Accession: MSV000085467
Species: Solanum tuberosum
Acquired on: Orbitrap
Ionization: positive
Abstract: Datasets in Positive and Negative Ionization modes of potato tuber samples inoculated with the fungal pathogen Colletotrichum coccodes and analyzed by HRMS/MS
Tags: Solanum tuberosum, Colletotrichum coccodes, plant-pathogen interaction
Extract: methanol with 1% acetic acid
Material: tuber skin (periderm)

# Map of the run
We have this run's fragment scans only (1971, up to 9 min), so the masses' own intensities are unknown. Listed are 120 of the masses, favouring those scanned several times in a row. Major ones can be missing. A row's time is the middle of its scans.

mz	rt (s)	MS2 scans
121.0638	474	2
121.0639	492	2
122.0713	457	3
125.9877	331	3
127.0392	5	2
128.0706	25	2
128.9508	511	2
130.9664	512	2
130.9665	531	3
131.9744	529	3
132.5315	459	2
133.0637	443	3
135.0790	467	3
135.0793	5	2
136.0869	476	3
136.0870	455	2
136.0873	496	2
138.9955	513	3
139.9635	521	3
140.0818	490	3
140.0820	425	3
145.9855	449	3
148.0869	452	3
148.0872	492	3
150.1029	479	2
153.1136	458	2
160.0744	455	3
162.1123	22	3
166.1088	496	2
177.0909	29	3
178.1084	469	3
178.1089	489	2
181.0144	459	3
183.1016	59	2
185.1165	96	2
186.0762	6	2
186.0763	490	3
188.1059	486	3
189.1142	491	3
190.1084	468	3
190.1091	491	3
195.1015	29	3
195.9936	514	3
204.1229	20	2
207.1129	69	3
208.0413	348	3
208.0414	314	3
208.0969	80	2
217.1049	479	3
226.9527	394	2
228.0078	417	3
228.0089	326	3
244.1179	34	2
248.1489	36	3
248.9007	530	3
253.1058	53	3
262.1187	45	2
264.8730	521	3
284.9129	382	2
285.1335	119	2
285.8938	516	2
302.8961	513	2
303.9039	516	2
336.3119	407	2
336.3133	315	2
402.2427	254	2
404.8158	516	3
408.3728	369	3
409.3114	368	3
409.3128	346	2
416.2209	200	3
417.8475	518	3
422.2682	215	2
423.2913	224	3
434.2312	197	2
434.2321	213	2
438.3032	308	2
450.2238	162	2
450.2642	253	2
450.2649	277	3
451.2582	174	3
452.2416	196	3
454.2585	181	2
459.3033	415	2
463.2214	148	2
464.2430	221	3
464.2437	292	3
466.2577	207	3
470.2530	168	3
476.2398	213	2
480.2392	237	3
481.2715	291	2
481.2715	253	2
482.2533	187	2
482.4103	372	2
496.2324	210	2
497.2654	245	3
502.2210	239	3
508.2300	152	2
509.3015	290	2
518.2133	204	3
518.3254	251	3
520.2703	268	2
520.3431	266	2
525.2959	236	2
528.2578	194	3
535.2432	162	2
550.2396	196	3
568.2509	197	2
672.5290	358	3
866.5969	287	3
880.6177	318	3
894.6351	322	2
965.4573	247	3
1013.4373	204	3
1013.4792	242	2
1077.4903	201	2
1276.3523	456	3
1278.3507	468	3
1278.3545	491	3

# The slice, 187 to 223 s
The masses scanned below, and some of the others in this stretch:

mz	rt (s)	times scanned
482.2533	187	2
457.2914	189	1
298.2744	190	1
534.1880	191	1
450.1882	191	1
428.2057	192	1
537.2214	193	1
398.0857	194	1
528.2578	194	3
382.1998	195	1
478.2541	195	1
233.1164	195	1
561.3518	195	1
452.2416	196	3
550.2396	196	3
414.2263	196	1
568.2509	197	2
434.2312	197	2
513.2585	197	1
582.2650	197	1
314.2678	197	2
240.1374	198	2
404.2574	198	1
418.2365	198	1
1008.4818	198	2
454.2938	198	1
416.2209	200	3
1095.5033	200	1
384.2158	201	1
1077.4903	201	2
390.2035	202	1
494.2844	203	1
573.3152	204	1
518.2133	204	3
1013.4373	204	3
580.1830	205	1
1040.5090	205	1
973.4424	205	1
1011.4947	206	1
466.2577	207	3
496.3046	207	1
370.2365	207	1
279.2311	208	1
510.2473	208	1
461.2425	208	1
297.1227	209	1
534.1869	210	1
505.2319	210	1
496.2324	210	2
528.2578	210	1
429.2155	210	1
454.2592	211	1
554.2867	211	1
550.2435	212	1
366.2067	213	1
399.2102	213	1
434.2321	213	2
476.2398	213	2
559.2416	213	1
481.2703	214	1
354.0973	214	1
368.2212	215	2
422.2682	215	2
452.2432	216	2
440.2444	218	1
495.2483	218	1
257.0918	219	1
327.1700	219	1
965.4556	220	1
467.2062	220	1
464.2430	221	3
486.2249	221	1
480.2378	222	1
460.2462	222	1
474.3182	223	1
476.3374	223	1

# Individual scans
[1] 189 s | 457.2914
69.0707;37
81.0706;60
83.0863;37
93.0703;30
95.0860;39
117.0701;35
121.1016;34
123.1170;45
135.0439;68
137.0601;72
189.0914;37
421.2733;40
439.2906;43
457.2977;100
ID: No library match. No confident formula. Neutral losses: 2 H2O to 421.2733. Low-mass fragments fit 123.1170 C9H15+, 121.1016 C9H13+, 117.0701 C9H9+, 95.0860 C7H11+, 93.0703 C7H9+, 83.0863 C6H11+, 81.0706 C6H9+, 69.0707 C5H9+.

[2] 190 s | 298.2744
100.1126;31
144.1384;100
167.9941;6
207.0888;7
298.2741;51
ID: Tentatively Spiroxamine, CCCN(CC)CC1COC2(CCC(C(C)(C)C)CC2)O1 (C18H35NO2, [M+H]+). Likely class: Organooxygen compounds.
Peak assignments: m/z 100.1126 C6H14N+; m/z 144.1384 C8H18NO+; m/z 298.2741 precursor
Structure candidates for C18H35NO2 [M+H]+, most likely first: 59% Spiroxamine, CCCN(CC)CC1COC2(CCC(C(C)(C)C)CC2)O1; 41% something else

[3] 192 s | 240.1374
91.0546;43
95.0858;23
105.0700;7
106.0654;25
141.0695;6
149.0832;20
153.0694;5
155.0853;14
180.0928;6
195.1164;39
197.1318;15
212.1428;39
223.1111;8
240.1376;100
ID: Tentative composition C16H18NO+.
Peak assignments: m/z 91.0546 C7H7+; m/z 95.0858 C7H11+; m/z 105.0700 C8H9+; m/z 106.0654 C7H8N+; m/z 141.0695 C11H9+; m/z 149.0832 C9H11NO+•; m/z 153.0694 C12H9+; m/z 155.0853 C12H11+; m/z 180.0928 C14H12+•; m/z 195.1164 C15H15+; m/z 197.1318 C15H17+; m/z 212.1428 C15H18N+; m/z 223.1111 C16H15O+; m/z 240.1376 precursor

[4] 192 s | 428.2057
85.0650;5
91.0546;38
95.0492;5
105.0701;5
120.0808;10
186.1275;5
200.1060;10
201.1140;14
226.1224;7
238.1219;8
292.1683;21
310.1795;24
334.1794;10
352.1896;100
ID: C24H30NO6+; most likely C24H29NO6 as [M+H]+. No structure assigned.
Peak assignments: m/z 85.0650 C5H9O+; m/z 91.0546 C7H7+; m/z 95.0492 C6H7O+; m/z 105.0701 C8H9+; m/z 120.0808 C8H10N+; m/z 186.1275 C13H16N+; m/z 201.1140 C10H17O4+; m/z 226.1224 C15H16NO+; m/z 238.1219 C16H16NO+; m/z 292.1683 C17H24O4+•; m/z 310.1795 C20H24NO2+; m/z 334.1794 C22H24NO2+

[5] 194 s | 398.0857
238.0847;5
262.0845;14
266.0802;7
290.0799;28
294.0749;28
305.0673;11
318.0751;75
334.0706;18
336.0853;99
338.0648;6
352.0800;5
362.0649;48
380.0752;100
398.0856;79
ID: C20H16NO8+; most likely C20H15NO8 as [M+H]+. No structure assigned.
Peak assignments: m/z 305.0673 C15H13O7+; m/z 334.0706 C19H12NO5+; m/z 338.0648 C18H12NO6+; m/z 362.0649 C20H12NO6+; m/z 380.0752 C20H14NO7+; m/z 398.0856 precursor

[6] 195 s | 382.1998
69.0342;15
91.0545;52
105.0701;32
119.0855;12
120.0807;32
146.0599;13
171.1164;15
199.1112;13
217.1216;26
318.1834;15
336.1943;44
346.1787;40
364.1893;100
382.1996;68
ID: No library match. Ranked ion formulas (unconfirmed): C16H33NO7P+ 0.73. Top candidate: [M+H]+ of C16H32NO7P. If C16H33NO7P+: assigned product ions: 364.1893 C16H31NO6P+, 346.1787 C16H29NO5P+, 336.1943 C15H31NO5P+, 318.1834 C15H29NO4P+, 217.1216 C14H17O2+, 171.1164 C13H15+, 146.0599 C9H8NO+, 120.0807 C8H10N+, 119.0855 C9H11+, 105.0701 C8H9+, 91.0545 C7H7+, 69.0342 C4H5O+. Neutral losses: H2O to 364.1893, 2 H2O to 346.1787, CH2O2 to 336.1943, CH2O2 + H2O to 318.1834.

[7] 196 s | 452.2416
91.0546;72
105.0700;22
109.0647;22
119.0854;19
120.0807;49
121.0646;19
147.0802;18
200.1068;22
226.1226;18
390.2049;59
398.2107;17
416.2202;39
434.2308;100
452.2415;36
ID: The ion is C27H34NO5+.
Peak assignments: m/z 91.0546 C7H7+; m/z 105.0700 C8H9+; m/z 109.0647 C7H9O+; m/z 119.0854 C9H11+; m/z 120.0807 C8H10N+; m/z 121.0646 C8H9O+; m/z 147.0802 C10H11O+; m/z 200.1068 C13H14NO+; m/z 226.1226 C15H16NO+; m/z 452.2415 precursor

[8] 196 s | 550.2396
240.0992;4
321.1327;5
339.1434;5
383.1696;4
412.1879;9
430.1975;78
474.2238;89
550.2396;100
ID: C29H37NNaO8+; most likely C29H37NO8 as [M+Na]+. No structure assigned.

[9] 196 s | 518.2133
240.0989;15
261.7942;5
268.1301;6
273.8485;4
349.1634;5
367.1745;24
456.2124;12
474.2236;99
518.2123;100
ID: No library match. Ranked ion formulas (unconfirmed): C28H33NNaO7+ 0.13. Neutral losses: CO2 to 474.2236.

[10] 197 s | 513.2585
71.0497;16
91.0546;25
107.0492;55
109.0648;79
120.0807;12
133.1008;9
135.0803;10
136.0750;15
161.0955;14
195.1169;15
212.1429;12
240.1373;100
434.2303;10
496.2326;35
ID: C28H37N2O7+; most likely C28H33NO7 as [M+NH4]+. No structure assigned.
Peak assignments: m/z 71.0497 C4H7O+; m/z 91.0546 C7H7+; m/z 107.0492 C7H7O+; m/z 109.0648 C7H9O+; m/z 120.0807 C8H10N+; m/z 133.1008 C10H13+; m/z 135.0803 C9H11O+; m/z 195.1169 C15H15+; m/z 212.1429 C15H18N+; m/z 240.1373 C13H20O4+•; m/z 496.2326 C28H34NO7+

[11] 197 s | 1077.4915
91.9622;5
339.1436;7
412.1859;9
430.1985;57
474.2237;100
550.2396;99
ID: C58H74N2NaO16+; most likely C29H37NO8 as [2M+Na]+. No structure assigned. Likely class: Isoindoles and derivatives. This ion alone may not settle the call.
Peak assignments: m/z 430.1985 C25H29NNaO4+

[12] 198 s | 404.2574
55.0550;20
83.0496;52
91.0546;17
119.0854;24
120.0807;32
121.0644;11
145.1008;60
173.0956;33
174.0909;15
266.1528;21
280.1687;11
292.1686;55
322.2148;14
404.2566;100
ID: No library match. Ranked ion formulas (unconfirmed): C19H38N3O4S+ 0.17. Low-mass fragments fit 120.0807 C8H10N+, 119.0854 C9H11+, 91.0546 C7H7+, 55.0550 C4H7+.

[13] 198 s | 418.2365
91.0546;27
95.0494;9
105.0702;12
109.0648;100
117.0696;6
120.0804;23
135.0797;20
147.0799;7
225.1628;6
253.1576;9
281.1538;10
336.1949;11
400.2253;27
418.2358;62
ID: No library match. Ranked ion formulas (unconfirmed): C20H37NO6P+ 0.83. Top candidate: [M+H]+ of C20H36NO6P. If C20H37NO6P+: fragment formulas: 400.2253 C20H35NO5P+, 336.1949 C15H31NO5P+, 253.1576 C11H26O4P+, 225.1628 C10H26O3P+, 147.0799 C10H11O+, 120.0804 C8H10N+, 117.0696 C9H9+, 109.0648 C7H9O+, 105.0702 C8H9+, 95.0494 C6H7O+, 91.0546 C7H7+. Neutral losses: H2O to 400.2253.

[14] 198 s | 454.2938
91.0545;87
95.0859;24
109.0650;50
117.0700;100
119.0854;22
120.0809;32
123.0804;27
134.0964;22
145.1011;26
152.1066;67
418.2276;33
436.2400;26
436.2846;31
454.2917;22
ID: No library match. Ranked ion formulas (unconfirmed): C28H40NO4+ 0.51; C21H45NO7P+ 0.44. Top candidate: [M+H]+ of C28H39NO4. If C28H40NO4+: peaks explained: 436.2846 C28H38NO3+, 152.1066 C9H14NO+, 145.1011 C11H13+, 134.0964 C9H12N+, 123.0804 C8H11O+, 120.0809 C8H10N+, 119.0854 C9H11+, 117.0700 C9H9+, 109.0650 C7H9O+, 95.0859 C7H11+, 91.0545 C7H7+. Neutral losses: H2O to 436.2846.

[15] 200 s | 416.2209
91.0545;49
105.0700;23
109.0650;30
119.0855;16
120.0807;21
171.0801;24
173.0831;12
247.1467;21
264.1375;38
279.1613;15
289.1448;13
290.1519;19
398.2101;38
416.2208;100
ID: Tentative composition C27H30NO3+. This ion alone may not settle the call.
Peak assignments: m/z 91.0545 C7H7+; m/z 105.0700 C8H9+; m/z 109.0650 C7H9O+; m/z 119.0855 C9H11+; m/z 120.0807 C8H10N+; m/z 171.0801 C12H11O+; m/z 173.0831 C11H11NO+•; m/z 264.1375 C18H18NO+; m/z 279.1613 C19H21NO+•; m/z 416.2208 precursor

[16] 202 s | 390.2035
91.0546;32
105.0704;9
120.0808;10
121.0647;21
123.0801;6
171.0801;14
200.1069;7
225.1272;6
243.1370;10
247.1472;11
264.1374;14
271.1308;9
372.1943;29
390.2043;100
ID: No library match. Ranked ion formulas (unconfirmed): C18H33NO6P+ 0.73. Top candidate: [M+H]+ of C18H32NO6P. If C18H33NO6P+: fragment formulas: 372.1943 C18H31NO5P+, 271.1308 C10H24O6P+, 264.1374 C11H23NO4P+, 247.1472 C12H24O3P+, 243.1370 C9H24O5P+, 200.1069 C13H14NO+, 171.0801 C12H11O+, 123.0801 C8H11O+, 121.0647 C8H9O+, 120.0808 C8H10N+, 105.0704 C8H9+, 91.0546 C7H7+. Neutral losses: H2O to 372.1943.

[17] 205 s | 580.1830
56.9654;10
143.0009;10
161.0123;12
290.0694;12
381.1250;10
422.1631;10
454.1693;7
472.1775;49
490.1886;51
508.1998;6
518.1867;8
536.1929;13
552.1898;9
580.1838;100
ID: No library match. No confident formula. Neutral losses: CO to 552.1898, CO2 to 536.1929.

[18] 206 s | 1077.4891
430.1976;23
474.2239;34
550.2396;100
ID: Tentative composition C58H74N2NaO16+. This ion alone may not settle the call. Some main peaks are unassigned, so the spectrum may be mixed.

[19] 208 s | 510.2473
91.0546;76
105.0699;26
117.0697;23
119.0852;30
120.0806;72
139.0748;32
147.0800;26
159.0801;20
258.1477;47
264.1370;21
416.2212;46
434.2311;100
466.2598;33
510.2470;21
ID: The ion is C29H36NO7+.
Peak assignments: m/z 91.0546 C7H7+; m/z 105.0699 C8H9+; m/z 117.0697 C9H9+; m/z 119.0852 C9H11+; m/z 120.0806 C8H10N+; m/z 139.0748 C8H11O2+; m/z 147.0800 C10H11O+; m/z 159.0801 C11H11O+; m/z 264.1370 C15H20O4+•; m/z 466.2598 C28H36NO5+; m/z 510.2470 precursor

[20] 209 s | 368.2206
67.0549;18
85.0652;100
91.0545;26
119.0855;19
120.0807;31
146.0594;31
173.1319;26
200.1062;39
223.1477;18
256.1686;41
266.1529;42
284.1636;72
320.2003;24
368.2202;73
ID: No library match. No confident formula. Low-mass fragments fit 120.0807 C8H10N+, 119.0855 C9H11+, 91.0545 C7H7+, 67.0549 C5H7+.

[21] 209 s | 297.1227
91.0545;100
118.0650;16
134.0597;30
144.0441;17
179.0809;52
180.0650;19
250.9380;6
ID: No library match. Ranked ion formulas (unconfirmed): C17H17N2O3+ 0.60. Top candidate: [M+H]+ of C17H16N2O3. If C17H17N2O3+: fragment formulas: 180.0650 C9H10NO3+, 179.0809 C9H11N2O2+, 144.0441 C9H6NO+, 134.0597 C8H8NO+, 118.0650 C8H8N+, 91.0545 C7H7+.

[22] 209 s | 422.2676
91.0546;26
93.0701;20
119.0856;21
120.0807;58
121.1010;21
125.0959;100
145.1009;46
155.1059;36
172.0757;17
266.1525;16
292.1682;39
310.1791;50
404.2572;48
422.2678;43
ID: The ion is C27H36NO3+.
Peak assignments: m/z 91.0546 C7H7+; m/z 93.0701 C7H9+; m/z 119.0856 C9H11+; m/z 120.0807 C8H10N+; m/z 121.1010 C9H13+; m/z 125.0959 C8H13O+; m/z 145.1009 C11H13+; m/z 172.0757 C11H10NO+; m/z 310.1791 C20H24NO2+; m/z 404.2572 C27H34NO2+; m/z 422.2678 precursor

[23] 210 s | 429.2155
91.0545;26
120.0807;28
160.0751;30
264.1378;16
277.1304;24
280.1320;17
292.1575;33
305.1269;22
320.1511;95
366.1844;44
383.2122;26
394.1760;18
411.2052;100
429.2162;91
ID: C27H29N2O3+; most likely C27H28N2O3 as [M+H]+. No structure assigned.
Peak assignments: m/z 91.0545 C7H7+; m/z 120.0807 C8H10N+; m/z 264.1378 C18H18NO+; m/z 292.1575 C19H20N2O+•; m/z 320.1511 C20H20N2O2+•; m/z 366.1844 C26H24NO+; m/z 383.2122 C26H27N2O+; m/z 429.2162 precursor

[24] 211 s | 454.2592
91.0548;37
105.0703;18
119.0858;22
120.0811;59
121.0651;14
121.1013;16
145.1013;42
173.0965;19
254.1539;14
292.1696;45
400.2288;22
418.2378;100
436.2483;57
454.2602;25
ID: The ion is C27H36NO5+.
Peak assignments: m/z 91.0548 C7H7+; m/z 105.0703 C8H9+; m/z 119.0858 C9H11+; m/z 120.0811 C8H10N+; m/z 121.0651 C8H9O+; m/z 121.1013 C9H13+; m/z 145.1013 C11H13+; m/z 173.0965 C12H13O+; m/z 254.1539 C17H20NO+; m/z 292.1696 C20H22NO+; m/z 400.2288 C27H30NO2+; m/z 418.2378 C27H32NO3+; m/z 436.2483 C27H34NO4+; m/z 454.2602 precursor

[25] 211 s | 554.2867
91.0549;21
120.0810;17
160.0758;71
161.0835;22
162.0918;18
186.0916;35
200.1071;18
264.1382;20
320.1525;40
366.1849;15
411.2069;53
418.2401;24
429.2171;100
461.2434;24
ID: The ion is C30H40N3O7+.
Peak assignments: m/z 91.0549 C7H7+; m/z 120.0810 C8H10N+; m/z 160.0758 C10H10NO+; m/z 161.0835 C10H11NO+•; m/z 162.0918 C10H12NO+; m/z 186.0916 C12H12NO+; m/z 200.1071 C13H14NO+; m/z 264.1382 C18H18NO+; m/z 320.1525 C20H20N2O2+•; m/z 366.1849 C23H26O4+•; m/z 411.2069 C27H27N2O2+; m/z 418.2401 C27H32NO3+; m/z 429.2171 C27H29N2O3+; m/z 461.2434 C28H33N2O4+

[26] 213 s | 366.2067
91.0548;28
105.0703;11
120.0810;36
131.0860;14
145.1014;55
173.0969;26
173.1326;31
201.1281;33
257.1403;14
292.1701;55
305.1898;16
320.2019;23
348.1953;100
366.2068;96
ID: The ion is C23H28NO3+.
Peak assignments: m/z 91.0548 C7H7+; m/z 105.0703 C8H9+; m/z 120.0810 C8H10N+; m/z 131.0860 C10H11+; m/z 145.1014 C11H13+; m/z 173.0969 C12H13O+; m/z 173.1326 C13H17+; m/z 201.1281 C14H17O+; m/z 257.1403 C16H19NO2+•; m/z 292.1701 C20H22NO+; m/z 305.1898 C22H25O+; m/z 320.2019 C22H26NO+; m/z 348.1953 C23H26NO2+; m/z 366.2068 precursor

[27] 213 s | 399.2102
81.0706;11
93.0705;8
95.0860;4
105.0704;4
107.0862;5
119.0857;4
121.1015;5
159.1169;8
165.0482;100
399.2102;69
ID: Tentative composition C23H31N2O2S+.
Peak assignments: m/z 81.0706 C6H9+; m/z 93.0705 C7H9+; m/z 95.0860 C7H11+; m/z 105.0704 C8H9+; m/z 107.0862 C8H11+; m/z 119.0857 C9H11+; m/z 121.1015 C9H13+; m/z 159.1169 C12H15+; m/z 165.0482 C8H9N2S+; m/z 399.2102 precursor

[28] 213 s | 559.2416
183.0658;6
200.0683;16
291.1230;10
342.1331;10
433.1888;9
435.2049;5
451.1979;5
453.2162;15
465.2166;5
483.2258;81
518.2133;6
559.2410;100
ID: The ion is C30H36N2NaO7+. This ion alone may not settle the call.
Peak assignments: m/z 183.0658 C9H11O4+; m/z 200.0683 C10H11NNaO2+; m/z 435.2049 C27H28N2NaO2+; m/z 483.2258 C28H32N2NaO4+; m/z 518.2133 C28H33NNaO7+; m/z 559.2410 precursor

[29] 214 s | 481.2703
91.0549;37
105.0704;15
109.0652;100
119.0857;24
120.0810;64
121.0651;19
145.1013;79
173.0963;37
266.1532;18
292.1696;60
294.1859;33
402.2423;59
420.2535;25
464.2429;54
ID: C28H37N2O5+; most likely C28H33NO5 as [M+NH4]+. No structure assigned.
Peak assignments: m/z 91.0549 C7H7+; m/z 105.0704 C8H9+; m/z 109.0652 C7H9O+; m/z 119.0857 C9H11+; m/z 120.0810 C8H10N+; m/z 121.0651 C8H9O+; m/z 145.1013 C11H13+; m/z 173.0963 C12H13O+; m/z 266.1532 C18H20NO+; m/z 292.1696 C20H22NO+; m/z 294.1859 C20H24NO+; m/z 402.2423 C27H32NO2+; m/z 420.2535 C27H34NO3+; m/z 464.2429 C28H34NO5+
Structure candidates for C28H33NO5 [M+NH4]+, most likely first: 21% cytochalasin Z16, CC1=CC2C=CCC(C)C(=O)C(C)C=COC(=O)OC23C(=O)NC(Cc2ccccc2)C3C1C; 79% something else

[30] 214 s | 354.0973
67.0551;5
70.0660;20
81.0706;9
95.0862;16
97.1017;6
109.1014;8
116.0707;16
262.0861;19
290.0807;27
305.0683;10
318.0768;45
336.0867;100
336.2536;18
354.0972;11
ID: C19H16NO6+; most likely C19H15NO6 as [M+H]+. No structure assigned.
Peak assignments: m/z 67.0551 C5H7+; m/z 70.0660 C4H8N+; m/z 81.0706 C6H9+; m/z 262.0861 C17H12NO2+; m/z 290.0807 C18H12NO3+; m/z 318.0768 C19H12NO4+; m/z 336.0867 C19H14NO5+; m/z 354.0972 precursor

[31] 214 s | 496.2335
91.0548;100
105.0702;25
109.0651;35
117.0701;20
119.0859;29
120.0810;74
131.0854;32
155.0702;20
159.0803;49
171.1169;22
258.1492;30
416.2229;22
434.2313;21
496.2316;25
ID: C28H33NO7, [M+H]+: Cytochalasine or an isomer (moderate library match). CC1CC=CC2C3OC3(C)C(C)C3C(Cc4ccccc4)N=C(O)C23OC(=O)OC=CC(C)(O)C1=O. (Alkaloids and derivatives / Cytochalasans).
Peak assignments: m/z 91.0548 C7H7+; m/z 105.0702 C8H9+; m/z 109.0651 C7H9O+; m/z 117.0701 C9H9+; m/z 119.0859 C9H11+; m/z 120.0810 C8H10N+; m/z 131.0854 C10H11+; m/z 159.0803 C11H11O+; m/z 171.1169 C13H15+; m/z 258.1492 C16H20NO2+; m/z 416.2229 C27H30NO3+; m/z 496.2316 precursor

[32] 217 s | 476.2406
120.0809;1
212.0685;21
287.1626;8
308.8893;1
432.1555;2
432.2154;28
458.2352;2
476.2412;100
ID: Tentative composition C27H35NNaO5+. This ion alone may not settle the call.
Peak assignments: m/z 120.0809 C8H10N+; m/z 212.0685 C11H11NNaO2+; m/z 287.1626 C16H24NaO3+; m/z 432.2154 C25H31NNaO4+; m/z 476.2412 precursor

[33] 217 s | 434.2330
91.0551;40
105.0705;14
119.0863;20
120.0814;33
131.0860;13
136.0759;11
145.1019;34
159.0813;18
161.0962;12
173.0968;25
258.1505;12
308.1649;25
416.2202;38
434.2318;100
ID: The ion is C27H32NO4+. Possibly formed in the source.
Peak assignments: m/z 91.0551 C7H7+; m/z 105.0705 C8H9+; m/z 119.0863 C9H11+; m/z 120.0814 C8H10N+; m/z 131.0860 C10H11+; m/z 136.0759 C8H10NO+; m/z 145.1019 C11H13+; m/z 159.0813 C11H11O+; m/z 161.0962 C11H13O+; m/z 173.0968 C12H13O+; m/z 258.1505 C16H20NO2+; m/z 308.1649 C20H22NO2+; m/z 434.2318 precursor

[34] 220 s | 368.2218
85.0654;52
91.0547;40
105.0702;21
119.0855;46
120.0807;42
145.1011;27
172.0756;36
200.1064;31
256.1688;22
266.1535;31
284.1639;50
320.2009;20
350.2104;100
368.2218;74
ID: The ion is C23H30NO3+.
Peak assignments: m/z 85.0654 C5H9O+; m/z 91.0547 C7H7+; m/z 105.0702 C8H9+; m/z 119.0855 C9H11+; m/z 120.0807 C8H10N+; m/z 145.1011 C11H13+; m/z 172.0756 C11H10NO+; m/z 200.1064 C13H14NO+; m/z 256.1688 C17H22NO+; m/z 266.1535 C18H20NO+; m/z 284.1639 C18H22NO2+; m/z 320.2009 C22H26NO+; m/z 350.2104 C23H28NO2+; m/z 368.2218 precursor

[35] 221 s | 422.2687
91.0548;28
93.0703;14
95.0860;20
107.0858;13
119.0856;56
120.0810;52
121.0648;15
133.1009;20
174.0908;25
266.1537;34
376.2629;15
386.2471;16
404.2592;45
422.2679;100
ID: The ion is C27H36NO3+.
Peak assignments: m/z 91.0548 C7H7+; m/z 93.0703 C7H9+; m/z 95.0860 C7H11+; m/z 107.0858 C8H11+; m/z 119.0856 C9H11+; m/z 120.0810 C8H10N+; m/z 121.0648 C8H9O+; m/z 133.1009 C10H13+; m/z 174.0908 C11H12NO+; m/z 266.1537 C18H20NO+; m/z 376.2629 C26H34NO+; m/z 386.2471 C27H32NO+; m/z 404.2592 C27H34NO2+; m/z 422.2679 precursor

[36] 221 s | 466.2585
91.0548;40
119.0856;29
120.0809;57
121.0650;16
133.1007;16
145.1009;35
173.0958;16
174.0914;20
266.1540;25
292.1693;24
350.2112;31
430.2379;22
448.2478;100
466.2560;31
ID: The ion is C28H36NO5+.
Peak assignments: m/z 91.0548 C7H7+; m/z 119.0856 C9H11+; m/z 120.0809 C8H10N+; m/z 121.0650 C8H9O+; m/z 133.1007 C10H13+; m/z 145.1009 C11H13+; m/z 173.0958 C12H13O+; m/z 174.0914 C11H12NO+; m/z 266.1540 C18H20NO+; m/z 292.1693 C20H22NO+; m/z 350.2112 C23H28NO2+; m/z 430.2379 C28H32NO3+; m/z 448.2478 C28H34NO4+; m/z 466.2560 precursor

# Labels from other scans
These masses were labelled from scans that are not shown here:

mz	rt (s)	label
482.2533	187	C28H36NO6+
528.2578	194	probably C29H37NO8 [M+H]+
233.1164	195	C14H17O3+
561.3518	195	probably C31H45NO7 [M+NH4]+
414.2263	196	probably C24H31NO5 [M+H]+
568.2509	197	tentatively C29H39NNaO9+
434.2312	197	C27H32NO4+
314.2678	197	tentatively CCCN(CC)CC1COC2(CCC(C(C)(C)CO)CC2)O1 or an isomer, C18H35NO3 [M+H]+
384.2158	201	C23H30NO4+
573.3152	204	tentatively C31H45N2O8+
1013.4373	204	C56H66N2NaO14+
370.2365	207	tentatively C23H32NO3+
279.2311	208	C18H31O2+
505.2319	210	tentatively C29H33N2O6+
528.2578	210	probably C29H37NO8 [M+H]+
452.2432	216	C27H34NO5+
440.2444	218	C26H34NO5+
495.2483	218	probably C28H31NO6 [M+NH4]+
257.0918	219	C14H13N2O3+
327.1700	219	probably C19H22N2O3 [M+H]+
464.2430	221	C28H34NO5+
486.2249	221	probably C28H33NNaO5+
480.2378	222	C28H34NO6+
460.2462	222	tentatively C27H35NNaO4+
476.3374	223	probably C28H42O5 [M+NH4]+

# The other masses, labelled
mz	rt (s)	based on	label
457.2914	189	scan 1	unlabelled
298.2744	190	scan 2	tentatively Spiroxamine, C18H35NO2 [M+H]+
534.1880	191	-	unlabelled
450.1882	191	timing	probably [M+Na]+ of the molecule that gives 428.2057 (C24H29NO6)
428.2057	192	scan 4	probably C24H29NO6 [M+H]+
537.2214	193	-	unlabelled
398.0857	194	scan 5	probably C20H15NO8 [M+H]+
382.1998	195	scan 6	unlabelled
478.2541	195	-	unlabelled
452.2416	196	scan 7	C27H34NO5+
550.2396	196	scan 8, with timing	probably [M+Na]+ of the molecule that gives 528.2578 (C29H37NO8)
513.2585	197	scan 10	probably C28H33NO7 [M+NH4]+
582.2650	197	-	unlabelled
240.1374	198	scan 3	tentatively C16H18NO+
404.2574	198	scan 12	unlabelled
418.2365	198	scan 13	unlabelled
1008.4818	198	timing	probably [2M+NH4]+ of the molecule that gives 513.2585 (C28H33NO7)
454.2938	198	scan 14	unlabelled
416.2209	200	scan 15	tentatively C27H30NO3+
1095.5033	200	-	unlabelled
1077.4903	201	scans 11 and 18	probably C29H37NO8 [2M+Na]+
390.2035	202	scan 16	unlabelled
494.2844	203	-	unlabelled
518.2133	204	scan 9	unlabelled
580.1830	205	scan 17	unlabelled
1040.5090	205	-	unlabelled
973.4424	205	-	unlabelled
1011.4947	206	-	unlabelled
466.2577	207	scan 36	C28H36NO5+
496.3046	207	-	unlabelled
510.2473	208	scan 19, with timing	probably [M+H-H2O]+ of the molecule that gives 528.2578 (C29H37NO8)
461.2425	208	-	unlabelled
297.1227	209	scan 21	unlabelled
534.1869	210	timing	probably [M+K]+ of the molecule that gives 496.2324 (tentatively Cytochalasine or an isomer)
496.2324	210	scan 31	tentatively Cytochalasine or an isomer, C28H33NO7 [M+H]+
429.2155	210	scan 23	probably C27H28N2O3 [M+H]+
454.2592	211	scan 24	C27H36NO5+
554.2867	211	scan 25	C30H40N3O7+
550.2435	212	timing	probably [M+Na]+ of the molecule that gives 528.2578 (C29H37NO8)
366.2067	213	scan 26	C23H28NO3+
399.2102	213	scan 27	tentatively C23H31N2O2S+
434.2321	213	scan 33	C27H32NO4+
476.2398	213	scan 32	tentatively C27H35NNaO5+
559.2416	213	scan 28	probably C30H36N2NaO7+
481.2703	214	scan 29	probably C28H33NO5 [M+NH4]+
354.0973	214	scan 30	probably C19H15NO6 [M+H]+
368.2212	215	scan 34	C23H30NO3+
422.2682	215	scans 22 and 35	C27H36NO3+
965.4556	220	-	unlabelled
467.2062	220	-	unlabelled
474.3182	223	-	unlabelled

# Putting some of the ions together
- At 192 s, 2 masses probably come from one molecule, C24H29NO6: 428.2057 [M+H]+ and 450.1882 [M+Na]+.
- At 194 s, 2 masses probably come from one molecule, C29H37NO8: 528.2578 [M+H]+ and 550.2396 [M+Na]+.
- At 197 s, 2 masses probably come from one molecule, C28H33NO7: 513.2585 [M+NH4]+ and 1008.4818 [2M+NH4]+.
- At 210 s, 2 masses probably come from one molecule, tentatively Cytochalasine or an isomer (C28H33NO7): 496.2324 [M+H]+ and 534.1869 [M+K]+.
- At 210 s, 3 masses probably come from one molecule, C29H37NO8: 528.2578 [M+H]+, 550.2435 [M+Na]+ and 510.2473 [M+H-H2O]+.